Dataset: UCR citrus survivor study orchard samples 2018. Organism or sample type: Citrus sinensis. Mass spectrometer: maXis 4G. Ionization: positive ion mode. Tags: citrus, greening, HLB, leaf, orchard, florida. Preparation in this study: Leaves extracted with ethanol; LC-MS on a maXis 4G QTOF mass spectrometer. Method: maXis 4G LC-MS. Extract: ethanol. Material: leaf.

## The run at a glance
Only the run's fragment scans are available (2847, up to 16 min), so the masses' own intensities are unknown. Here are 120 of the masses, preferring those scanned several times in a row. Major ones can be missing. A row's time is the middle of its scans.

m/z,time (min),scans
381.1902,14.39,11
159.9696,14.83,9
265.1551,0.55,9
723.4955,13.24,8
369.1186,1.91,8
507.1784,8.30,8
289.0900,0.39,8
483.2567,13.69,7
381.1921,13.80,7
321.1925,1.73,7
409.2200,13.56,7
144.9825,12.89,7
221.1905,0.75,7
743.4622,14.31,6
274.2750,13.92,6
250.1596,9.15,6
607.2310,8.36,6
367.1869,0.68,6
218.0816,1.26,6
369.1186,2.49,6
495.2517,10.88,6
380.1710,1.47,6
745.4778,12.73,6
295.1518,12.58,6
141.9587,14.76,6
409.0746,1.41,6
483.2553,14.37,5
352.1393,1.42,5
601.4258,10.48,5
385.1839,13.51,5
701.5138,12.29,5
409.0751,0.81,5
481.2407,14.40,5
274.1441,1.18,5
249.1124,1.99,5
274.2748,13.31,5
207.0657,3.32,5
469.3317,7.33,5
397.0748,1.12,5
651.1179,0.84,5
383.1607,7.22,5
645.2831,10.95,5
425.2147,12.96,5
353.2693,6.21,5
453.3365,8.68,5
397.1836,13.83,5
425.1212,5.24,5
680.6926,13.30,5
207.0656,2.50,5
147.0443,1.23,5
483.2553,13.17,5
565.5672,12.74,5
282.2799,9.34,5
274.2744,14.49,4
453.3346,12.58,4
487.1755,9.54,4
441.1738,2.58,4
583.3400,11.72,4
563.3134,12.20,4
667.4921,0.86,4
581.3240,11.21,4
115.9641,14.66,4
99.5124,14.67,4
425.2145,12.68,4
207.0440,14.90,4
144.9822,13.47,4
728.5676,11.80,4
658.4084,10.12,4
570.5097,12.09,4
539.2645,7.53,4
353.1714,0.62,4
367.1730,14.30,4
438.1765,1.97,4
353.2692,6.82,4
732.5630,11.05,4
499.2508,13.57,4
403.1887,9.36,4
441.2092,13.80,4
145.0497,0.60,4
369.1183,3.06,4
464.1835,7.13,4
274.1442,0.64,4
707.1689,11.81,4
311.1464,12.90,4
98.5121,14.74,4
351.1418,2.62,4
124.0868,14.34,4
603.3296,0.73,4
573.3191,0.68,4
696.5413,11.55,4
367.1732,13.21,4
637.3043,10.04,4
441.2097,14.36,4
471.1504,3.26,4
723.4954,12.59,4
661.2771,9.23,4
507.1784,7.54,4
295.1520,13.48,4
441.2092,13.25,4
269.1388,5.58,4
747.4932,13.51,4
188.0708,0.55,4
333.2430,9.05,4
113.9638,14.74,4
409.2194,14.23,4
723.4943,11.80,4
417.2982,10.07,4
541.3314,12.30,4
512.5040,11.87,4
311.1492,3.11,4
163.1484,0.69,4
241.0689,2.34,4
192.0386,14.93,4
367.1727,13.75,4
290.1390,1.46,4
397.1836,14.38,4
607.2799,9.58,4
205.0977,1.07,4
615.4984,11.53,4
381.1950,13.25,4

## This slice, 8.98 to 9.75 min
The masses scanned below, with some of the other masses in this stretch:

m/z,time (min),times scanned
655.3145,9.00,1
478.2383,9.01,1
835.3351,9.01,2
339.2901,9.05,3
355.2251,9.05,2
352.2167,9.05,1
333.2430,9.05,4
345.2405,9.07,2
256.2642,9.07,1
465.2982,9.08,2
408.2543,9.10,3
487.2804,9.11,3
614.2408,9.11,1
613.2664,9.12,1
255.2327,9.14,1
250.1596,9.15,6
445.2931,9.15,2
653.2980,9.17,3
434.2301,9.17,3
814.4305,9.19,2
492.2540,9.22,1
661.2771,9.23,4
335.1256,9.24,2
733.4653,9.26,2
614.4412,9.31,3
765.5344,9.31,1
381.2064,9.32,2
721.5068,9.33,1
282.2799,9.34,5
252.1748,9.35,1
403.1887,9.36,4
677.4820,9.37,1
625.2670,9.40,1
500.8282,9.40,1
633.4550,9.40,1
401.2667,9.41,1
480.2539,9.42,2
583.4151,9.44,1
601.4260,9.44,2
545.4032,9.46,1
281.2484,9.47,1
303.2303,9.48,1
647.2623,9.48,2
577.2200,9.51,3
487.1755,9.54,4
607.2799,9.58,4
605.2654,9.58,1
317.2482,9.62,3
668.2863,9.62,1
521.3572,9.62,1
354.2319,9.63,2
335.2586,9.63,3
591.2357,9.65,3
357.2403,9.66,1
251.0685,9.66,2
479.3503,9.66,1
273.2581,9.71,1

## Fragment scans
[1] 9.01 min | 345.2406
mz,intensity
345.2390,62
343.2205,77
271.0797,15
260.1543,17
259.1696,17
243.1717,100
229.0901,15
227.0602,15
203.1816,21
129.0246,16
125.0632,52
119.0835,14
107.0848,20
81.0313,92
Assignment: Tentative composition C20H34NaO3+. Some main peaks are unassigned, so the spectrum may be mixed.

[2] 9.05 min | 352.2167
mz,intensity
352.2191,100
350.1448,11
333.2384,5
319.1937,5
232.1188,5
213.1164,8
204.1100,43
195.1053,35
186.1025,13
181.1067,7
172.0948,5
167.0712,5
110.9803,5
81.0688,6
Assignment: No confident formula. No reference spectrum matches.

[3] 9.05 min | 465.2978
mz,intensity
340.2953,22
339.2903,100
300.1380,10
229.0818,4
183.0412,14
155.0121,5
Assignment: Tentative composition C23H46O7P+. A better scan would help confirm this.
Chance of each structure for C23H45O7P [M+H]+:
- CCCCCCCCC=CCCCCCCCC(=O)OCC(O)COP(=O)(OC)OC 22%
- CCCCCCCCC=CCCCCCCCC(=O)OCC(O)COP(=O)(O)OCC 21%
- CCCCCCCCCCCCCCCC=CC(=O)OCC(O)COP(=O)(O)OCC 5%
- other 52%
Annotated peaks:
- m/z 183.0412 C5H12O5P+
- m/z 339.2903 C21H39O3+

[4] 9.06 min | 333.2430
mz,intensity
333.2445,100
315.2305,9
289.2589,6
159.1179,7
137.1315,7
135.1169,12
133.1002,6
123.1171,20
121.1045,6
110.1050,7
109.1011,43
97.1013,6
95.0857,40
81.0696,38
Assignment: Likely formula C21H32O3 ([M+H]+, ion C21H33O3+).
Annotated peaks:
- m/z 81.0696 C6H9+
- m/z 95.0857 C7H11+
- m/z 97.1013 C7H13+
- m/z 109.1011 C8H13+
- m/z 123.1171 C9H15+
- m/z 135.1169 C10H15+
- m/z 159.1179 C12H15+
- m/z 333.2445 C21H33O3+ precursor

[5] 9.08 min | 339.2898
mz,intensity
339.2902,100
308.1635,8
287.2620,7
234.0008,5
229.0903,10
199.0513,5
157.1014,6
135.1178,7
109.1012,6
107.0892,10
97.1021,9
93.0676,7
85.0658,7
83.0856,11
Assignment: The ion is C21H39O3+.

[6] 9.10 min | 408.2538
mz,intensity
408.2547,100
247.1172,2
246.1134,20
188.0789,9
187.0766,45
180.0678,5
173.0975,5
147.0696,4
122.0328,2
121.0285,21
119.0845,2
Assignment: Tentative composition C26H34NO3+. A better scan would help confirm this.

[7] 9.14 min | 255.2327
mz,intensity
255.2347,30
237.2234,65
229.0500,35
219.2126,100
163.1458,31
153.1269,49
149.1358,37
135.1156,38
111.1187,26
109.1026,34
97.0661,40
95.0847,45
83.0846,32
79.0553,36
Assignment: The ion is C16H31O2+.

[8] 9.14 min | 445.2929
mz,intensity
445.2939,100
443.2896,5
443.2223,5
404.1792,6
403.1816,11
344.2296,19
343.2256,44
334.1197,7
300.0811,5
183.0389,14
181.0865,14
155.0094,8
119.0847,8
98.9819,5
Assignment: Tentative composition C25H42NaO5+.

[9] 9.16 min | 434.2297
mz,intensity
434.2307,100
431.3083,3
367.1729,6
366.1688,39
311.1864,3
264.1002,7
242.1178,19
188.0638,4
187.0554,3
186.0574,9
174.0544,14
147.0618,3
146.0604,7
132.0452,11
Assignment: Tentative composition C23H28N7O2+. A better scan would help confirm this.
Chance of each structure for C23H27N7O2 [M+H]+:
- CC(=O)c1cc2cnc(Nc3ccc(N4CCNCC4)cn3)nc2n(C2CCCC2)c1=O 24%
- other 76%
Annotated peaks:
- m/z 132.0452 C8H6NO+
- m/z 146.0604 C9H8NO+
- m/z 174.0544 C10H8NO2+
- m/z 242.1178 C15H16NO2+
- m/z 264.1002 C13H10N7+
- m/z 311.1864 C18H23N4O+
- m/z 366.1688 C18H20N7O2+
- m/z 434.2307 C23H28N7O2+ precursor

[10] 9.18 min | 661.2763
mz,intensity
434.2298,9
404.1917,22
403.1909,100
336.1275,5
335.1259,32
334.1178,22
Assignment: Likely formula C39H42O8 ([M+Na]+, ion C39H42NaO8+).
Annotated peaks:
- m/z 334.1178 C19H19NaO4+•
- m/z 335.1259 C19H20NaO4+
- m/z 403.1909 C26H27O4+

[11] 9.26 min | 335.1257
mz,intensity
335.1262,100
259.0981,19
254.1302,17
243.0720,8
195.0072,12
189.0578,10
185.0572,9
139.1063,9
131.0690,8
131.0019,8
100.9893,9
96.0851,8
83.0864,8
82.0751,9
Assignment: Tentative composition C19H20NaO4+.

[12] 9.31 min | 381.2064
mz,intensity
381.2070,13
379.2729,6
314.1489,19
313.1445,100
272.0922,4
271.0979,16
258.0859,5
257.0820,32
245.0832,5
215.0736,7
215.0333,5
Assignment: Tentative composition C24H29O4+. A better scan would help confirm this.
Annotated peaks:
- m/z 215.0333 C12H7O4+
- m/z 257.0820 C15H13O4+
- m/z 313.1445 C19H21O4+
- m/z 381.2070 C24H29O4+ precursor

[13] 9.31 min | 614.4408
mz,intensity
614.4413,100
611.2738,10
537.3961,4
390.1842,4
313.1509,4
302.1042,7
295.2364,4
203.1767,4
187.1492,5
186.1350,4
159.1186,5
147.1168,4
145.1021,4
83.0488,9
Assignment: Tentative composition C37H60NO6+. A better scan would help confirm this.

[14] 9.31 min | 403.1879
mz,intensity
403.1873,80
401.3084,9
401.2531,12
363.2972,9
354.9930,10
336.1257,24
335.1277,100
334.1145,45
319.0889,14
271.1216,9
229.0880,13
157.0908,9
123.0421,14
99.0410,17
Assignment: Tentative composition C24H28NaO4+.

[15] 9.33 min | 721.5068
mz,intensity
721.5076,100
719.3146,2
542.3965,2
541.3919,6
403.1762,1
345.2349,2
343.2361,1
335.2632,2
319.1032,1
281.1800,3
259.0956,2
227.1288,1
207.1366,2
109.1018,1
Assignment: By mass alone: 109.1018 C8H13+. No confident formula. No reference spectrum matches.

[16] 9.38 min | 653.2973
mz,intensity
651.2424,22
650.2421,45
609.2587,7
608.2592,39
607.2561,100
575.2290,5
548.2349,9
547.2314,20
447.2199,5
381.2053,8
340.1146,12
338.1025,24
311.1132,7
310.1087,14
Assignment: Tentative composition C37H41N4O7+.
Annotated peaks:
- m/z 310.1087 C18H16NO4+
- m/z 338.1025 C19H16NO5+
- m/z 340.1146 C14H18N3O7+
- m/z 547.2314 C30H33N3O7+•
- m/z 575.2290 C34H31N4O5+
- m/z 607.2561 C35H35N4O6+

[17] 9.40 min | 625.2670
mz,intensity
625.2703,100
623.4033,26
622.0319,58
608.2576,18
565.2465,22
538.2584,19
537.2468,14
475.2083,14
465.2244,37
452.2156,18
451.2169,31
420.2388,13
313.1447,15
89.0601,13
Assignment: Mass differences fit C2H4O2 to 565.2465. By mass alone: 89.0601 C4H9O2+. No confident formula. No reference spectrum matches.

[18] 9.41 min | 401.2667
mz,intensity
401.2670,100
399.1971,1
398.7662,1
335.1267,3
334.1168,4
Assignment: The ion is C23H38NaO4+. Another ion of the same compound would help confirm this.

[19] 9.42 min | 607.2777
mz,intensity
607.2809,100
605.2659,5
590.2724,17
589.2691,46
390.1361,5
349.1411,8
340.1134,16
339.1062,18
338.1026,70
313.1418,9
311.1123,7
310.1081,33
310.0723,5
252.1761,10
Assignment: Tentative composition C37H39N2O6+.
Annotated peaks:
- m/z 310.0723 C17H12NO5+
- m/z 310.1081 C18H16NO4+
- m/z 338.1026 C19H16NO5+
- m/z 340.1134 C26H14N+
- m/z 589.2691 C37H37N2O5+
- m/z 607.2809 C37H39N2O6+ precursor

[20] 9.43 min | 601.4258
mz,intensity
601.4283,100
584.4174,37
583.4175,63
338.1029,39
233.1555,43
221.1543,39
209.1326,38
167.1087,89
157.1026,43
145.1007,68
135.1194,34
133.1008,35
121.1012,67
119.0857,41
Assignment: The ion is C40H57O4+.

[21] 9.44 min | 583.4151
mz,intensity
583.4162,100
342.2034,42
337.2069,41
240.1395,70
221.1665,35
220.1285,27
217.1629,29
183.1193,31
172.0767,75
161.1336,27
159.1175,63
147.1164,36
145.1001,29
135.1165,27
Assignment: Tentative composition C40H55O3+. A better scan would help confirm this. Some main peaks are unassigned, so the spectrum may be mixed.

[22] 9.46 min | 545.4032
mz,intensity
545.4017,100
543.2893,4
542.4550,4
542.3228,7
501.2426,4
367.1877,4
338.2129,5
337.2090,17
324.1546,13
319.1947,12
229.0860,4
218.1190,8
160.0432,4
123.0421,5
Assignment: Tentative composition C28H58NaO8+. Another ion of the same compound would help confirm this.

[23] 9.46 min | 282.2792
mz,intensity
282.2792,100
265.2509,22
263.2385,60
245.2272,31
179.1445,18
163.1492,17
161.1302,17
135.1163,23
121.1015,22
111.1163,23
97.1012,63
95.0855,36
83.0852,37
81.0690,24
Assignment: The ion is C18H36NO+. A better scan would help confirm this.

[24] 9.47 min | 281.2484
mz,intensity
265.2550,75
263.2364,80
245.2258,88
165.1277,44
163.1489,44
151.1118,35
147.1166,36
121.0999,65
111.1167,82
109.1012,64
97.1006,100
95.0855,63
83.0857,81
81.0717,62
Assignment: Likely formula C18H32O2 ([M+H]+, ion C18H33O2+).
Annotated peaks:
- m/z 83.0857 C6H11+
- m/z 95.0855 C7H11+
- m/z 97.1006 C7H13+
- m/z 109.1012 C8H13+
- m/z 111.1167 C8H15+
- m/z 147.1166 C11H15+
- m/z 151.1118 C10H15O+
- m/z 163.1489 C12H19+
- m/z 165.1277 C11H17O+
- m/z 245.2258 C18H29+
- m/z 263.2364 C18H31O+

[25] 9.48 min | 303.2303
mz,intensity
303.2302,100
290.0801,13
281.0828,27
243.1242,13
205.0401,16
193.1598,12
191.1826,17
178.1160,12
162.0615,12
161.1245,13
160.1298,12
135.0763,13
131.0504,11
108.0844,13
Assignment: Elutes with scan 24, and the two masses fit one molecule, C18H32O2, as [M+H]+ there and [M+Na]+ here. That would make the ion C18H32NaO2+.

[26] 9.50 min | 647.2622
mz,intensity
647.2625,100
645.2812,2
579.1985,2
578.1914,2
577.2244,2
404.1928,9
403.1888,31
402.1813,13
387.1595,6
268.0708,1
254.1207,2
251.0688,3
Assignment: Likely formula C38H40O8 ([M+Na]+, ion C38H40NaO8+). Likely class: Coumarins and derivatives.
Chance of each structure for C38H40O8 [M+Na]+:
- C=CC(C)(C)c1cc2c(OC3c4c(ccc5ccc(=O)oc45)OC(C)(C)C3O)c3c(c(C(C)(C)C=C)c2oc1=O)OC(C)(C)C=C3 30%
- other 70%
Annotated peaks:
- m/z 251.0688 C14H12NaO3+
- m/z 387.1595 C25H23O4+
- m/z 402.1813 C24H27NaO4+•
- m/z 403.1888 C24H28NaO4+
- m/z 577.2244 C36H33O7+
- m/z 579.1985 C33H32NaO8+
- m/z 647.2625 C38H40NaO8+ precursor

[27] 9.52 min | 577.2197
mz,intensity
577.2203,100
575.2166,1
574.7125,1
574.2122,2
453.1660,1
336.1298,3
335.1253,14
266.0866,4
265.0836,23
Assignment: Likely formula C34H34O7 ([M+Na]+, ion C34H34NaO7+).
Chance of each structure for C34H34O7 [M+Na]+:
- C=CC(C)(C)c1c2c3c(c4ccc(=O)oc14)OC(C)(C=Cc1c(OC)ccc4ccc(=O)oc14)CC3CC(C)(C)O2 12%
- C=CC(C)(C)c1c2c3c(c4ccc(=O)oc14)OC(C)(C=Cc1cc4ccc(=O)oc4cc1OC)CC3CC(C)(C)O2 (in silico) 7%
- other 81%
Annotated peaks:
- m/z 265.0836 C15H14NaO3+
- m/z 335.1253 C19H20NaO4+
- m/z 453.1660 C27H26NaO5+

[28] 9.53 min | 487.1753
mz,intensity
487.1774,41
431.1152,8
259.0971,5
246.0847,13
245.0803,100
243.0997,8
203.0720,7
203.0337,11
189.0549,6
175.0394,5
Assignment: Likely formula C29H26O7 ([M+H]+, ion C29H27O7+).
Annotated peaks:
- m/z 175.0394 C10H7O3+
- m/z 189.0549 C11H9O3+
- m/z 203.0337 C11H7O4+
- m/z 245.0803 C14H13O4+
- m/z 259.0971 C15H15O4+
- m/z 487.1774 C29H27O7+ precursor

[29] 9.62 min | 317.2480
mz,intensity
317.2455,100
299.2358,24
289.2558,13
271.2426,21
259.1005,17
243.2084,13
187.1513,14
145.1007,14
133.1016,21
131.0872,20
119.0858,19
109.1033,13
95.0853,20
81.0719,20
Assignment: Mass differences fit CH2O2 to 271.2426. By mass alone: 145.1007 C11H13+, 133.1016 C10H13+, 119.0858 C9H11+, 95.0853 C7H11+. No confident formula. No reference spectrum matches.

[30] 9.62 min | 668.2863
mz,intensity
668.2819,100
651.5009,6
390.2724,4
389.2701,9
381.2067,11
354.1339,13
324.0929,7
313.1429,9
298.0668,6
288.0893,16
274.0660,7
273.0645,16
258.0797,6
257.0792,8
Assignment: Tentative composition C39H42NO9+. A better scan would help confirm this.

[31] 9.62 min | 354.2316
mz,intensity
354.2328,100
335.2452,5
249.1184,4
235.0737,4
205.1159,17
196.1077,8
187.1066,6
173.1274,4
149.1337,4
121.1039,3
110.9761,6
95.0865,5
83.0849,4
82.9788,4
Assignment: No confident formula. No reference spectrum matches.

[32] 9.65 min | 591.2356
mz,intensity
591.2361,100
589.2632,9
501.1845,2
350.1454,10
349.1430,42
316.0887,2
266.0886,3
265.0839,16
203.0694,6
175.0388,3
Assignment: Tentative composition C35H36NaO7+.
Annotated peaks:
- m/z 175.0388 C10H7O3+
- m/z 265.0839 C15H14NaO3+
- m/z 349.1430 C22H21O4+
- m/z 591.2361 C35H36NaO7+ precursor

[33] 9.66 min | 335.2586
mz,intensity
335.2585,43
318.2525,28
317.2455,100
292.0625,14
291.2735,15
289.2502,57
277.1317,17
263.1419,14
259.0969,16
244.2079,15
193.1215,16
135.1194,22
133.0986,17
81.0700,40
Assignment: The ion is C21H35O3+.

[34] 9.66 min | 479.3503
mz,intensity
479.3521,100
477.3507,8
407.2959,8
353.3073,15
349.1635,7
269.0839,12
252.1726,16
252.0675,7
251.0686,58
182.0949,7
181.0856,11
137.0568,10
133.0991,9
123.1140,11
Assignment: Tentative composition C30H48NaO3+.

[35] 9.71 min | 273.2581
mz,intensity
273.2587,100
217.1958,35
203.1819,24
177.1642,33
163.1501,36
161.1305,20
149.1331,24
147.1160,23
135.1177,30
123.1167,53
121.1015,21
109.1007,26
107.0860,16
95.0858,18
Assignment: The ion is C20H33+.
Chance of each structure for C20H32 [M+H]+:
- Cembrene, CC1=CCC=C(C)CCC=C(C)CCC(C(C)C)C=C1 14%
- Sandaracopimaradiene, C=CC1(C)C=C2CCC3C(C)(C)CCCC3(C)C2CC1 4%
- abieta-8(14),12-diene, CC(C)C1=CCC2C(=C1)CCC1C(C)(C)CCCC21C 4%
- other 78%
Annotated peaks:
- m/z 95.0858 C7H11+
- m/z 107.0860 C8H11+
- m/z 109.1007 C8H13+
- m/z 121.1015 C9H13+
- m/z 123.1167 C9H15+
- m/z 135.1177 C10H15+
- m/z 147.1160 C11H15+
- m/z 149.1331 C11H17+
- m/z 177.1642 C13H21+
- m/z 217.1958 C16H25+
- m/z 273.2587 C20H33+ precursor

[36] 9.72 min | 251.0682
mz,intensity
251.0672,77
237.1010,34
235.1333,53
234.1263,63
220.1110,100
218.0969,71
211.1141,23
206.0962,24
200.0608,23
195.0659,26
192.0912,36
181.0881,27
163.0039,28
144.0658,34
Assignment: The ion is C14H12NaO3+. Another ion of the same compound would help confirm this. Some main peaks are unassigned, so the spectrum may be mixed.

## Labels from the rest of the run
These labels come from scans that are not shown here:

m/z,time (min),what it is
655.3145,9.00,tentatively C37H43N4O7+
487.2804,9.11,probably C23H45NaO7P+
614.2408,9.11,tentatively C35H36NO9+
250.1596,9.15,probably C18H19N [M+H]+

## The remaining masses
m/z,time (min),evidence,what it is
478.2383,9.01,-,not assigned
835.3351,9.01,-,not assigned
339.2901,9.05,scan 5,probably C21H39O3+
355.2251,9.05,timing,probably [M+Na]+ of the molecule that gives 333.2430 (C21H32O3)
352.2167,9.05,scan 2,not assigned
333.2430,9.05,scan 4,probably C21H32O3 [M+H]+
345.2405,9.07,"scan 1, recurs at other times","tentatively C20H34NaO3+ (the spectrum may be mixed) (perhaps background, or a peak's tail)"
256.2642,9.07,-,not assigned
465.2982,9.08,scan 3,tentatively C23H46O7P+
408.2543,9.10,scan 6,tentatively C26H34NO3+
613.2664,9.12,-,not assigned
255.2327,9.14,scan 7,probably C16H31O2+
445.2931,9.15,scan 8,tentatively C25H42NaO5+
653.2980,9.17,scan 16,tentatively C37H41N4O7+
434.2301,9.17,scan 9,tentatively C23H28N7O2+
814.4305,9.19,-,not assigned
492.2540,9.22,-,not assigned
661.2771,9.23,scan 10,probably C39H42O8 [M+Na]+
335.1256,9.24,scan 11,tentatively C19H20NaO4+
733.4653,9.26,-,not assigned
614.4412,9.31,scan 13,tentatively C37H60NO6+
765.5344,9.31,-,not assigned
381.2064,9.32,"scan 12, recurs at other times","tentatively C24H29O4+ (perhaps background, or a peak's tail)"
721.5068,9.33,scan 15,not assigned
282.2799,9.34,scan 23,probably C18H36NO+
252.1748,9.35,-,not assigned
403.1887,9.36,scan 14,tentatively C24H28NaO4+
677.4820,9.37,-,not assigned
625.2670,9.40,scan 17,not assigned
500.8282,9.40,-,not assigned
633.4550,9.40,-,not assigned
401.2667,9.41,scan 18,probably C23H38NaO4+
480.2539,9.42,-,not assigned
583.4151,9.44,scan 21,tentatively C40H55O3+ (the spectrum may be mixed)
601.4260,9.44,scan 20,probably C40H57O4+
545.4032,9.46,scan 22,tentatively C28H58NaO8+
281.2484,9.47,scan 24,probably C18H32O2 [M+H]+
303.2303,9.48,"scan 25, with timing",probably [M+Na]+ of the molecule that gives 281.2484 (C18H32O2)
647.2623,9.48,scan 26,probably C38H40O8 [M+Na]+
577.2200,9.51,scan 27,probably C34H34O7 [M+Na]+
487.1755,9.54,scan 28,probably C29H26O7 [M+H]+
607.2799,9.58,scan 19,tentatively C37H39N2O6+
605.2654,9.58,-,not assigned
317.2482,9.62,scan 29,not assigned
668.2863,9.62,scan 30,tentatively C39H42NO9+
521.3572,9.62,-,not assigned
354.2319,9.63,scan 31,not assigned
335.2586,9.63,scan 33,probably C21H35O3+
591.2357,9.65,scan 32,tentatively C35H36NaO7+
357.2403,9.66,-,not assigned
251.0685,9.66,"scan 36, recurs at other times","probably C14H12NaO3+ (the spectrum may be mixed) (perhaps background, or a peak's tail)"
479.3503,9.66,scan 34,tentatively C30H48NaO3+
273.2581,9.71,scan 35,C20H33+

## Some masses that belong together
- At 9.05 min, 2 masses probably come from one molecule, C21H32O3: 333.2430 [M+H]+ and 355.2251 [M+Na]+.
- At 9.47 min, 2 masses probably come from one molecule, C18H32O2: 281.2484 [M+H]+ and 303.2303 [M+Na]+.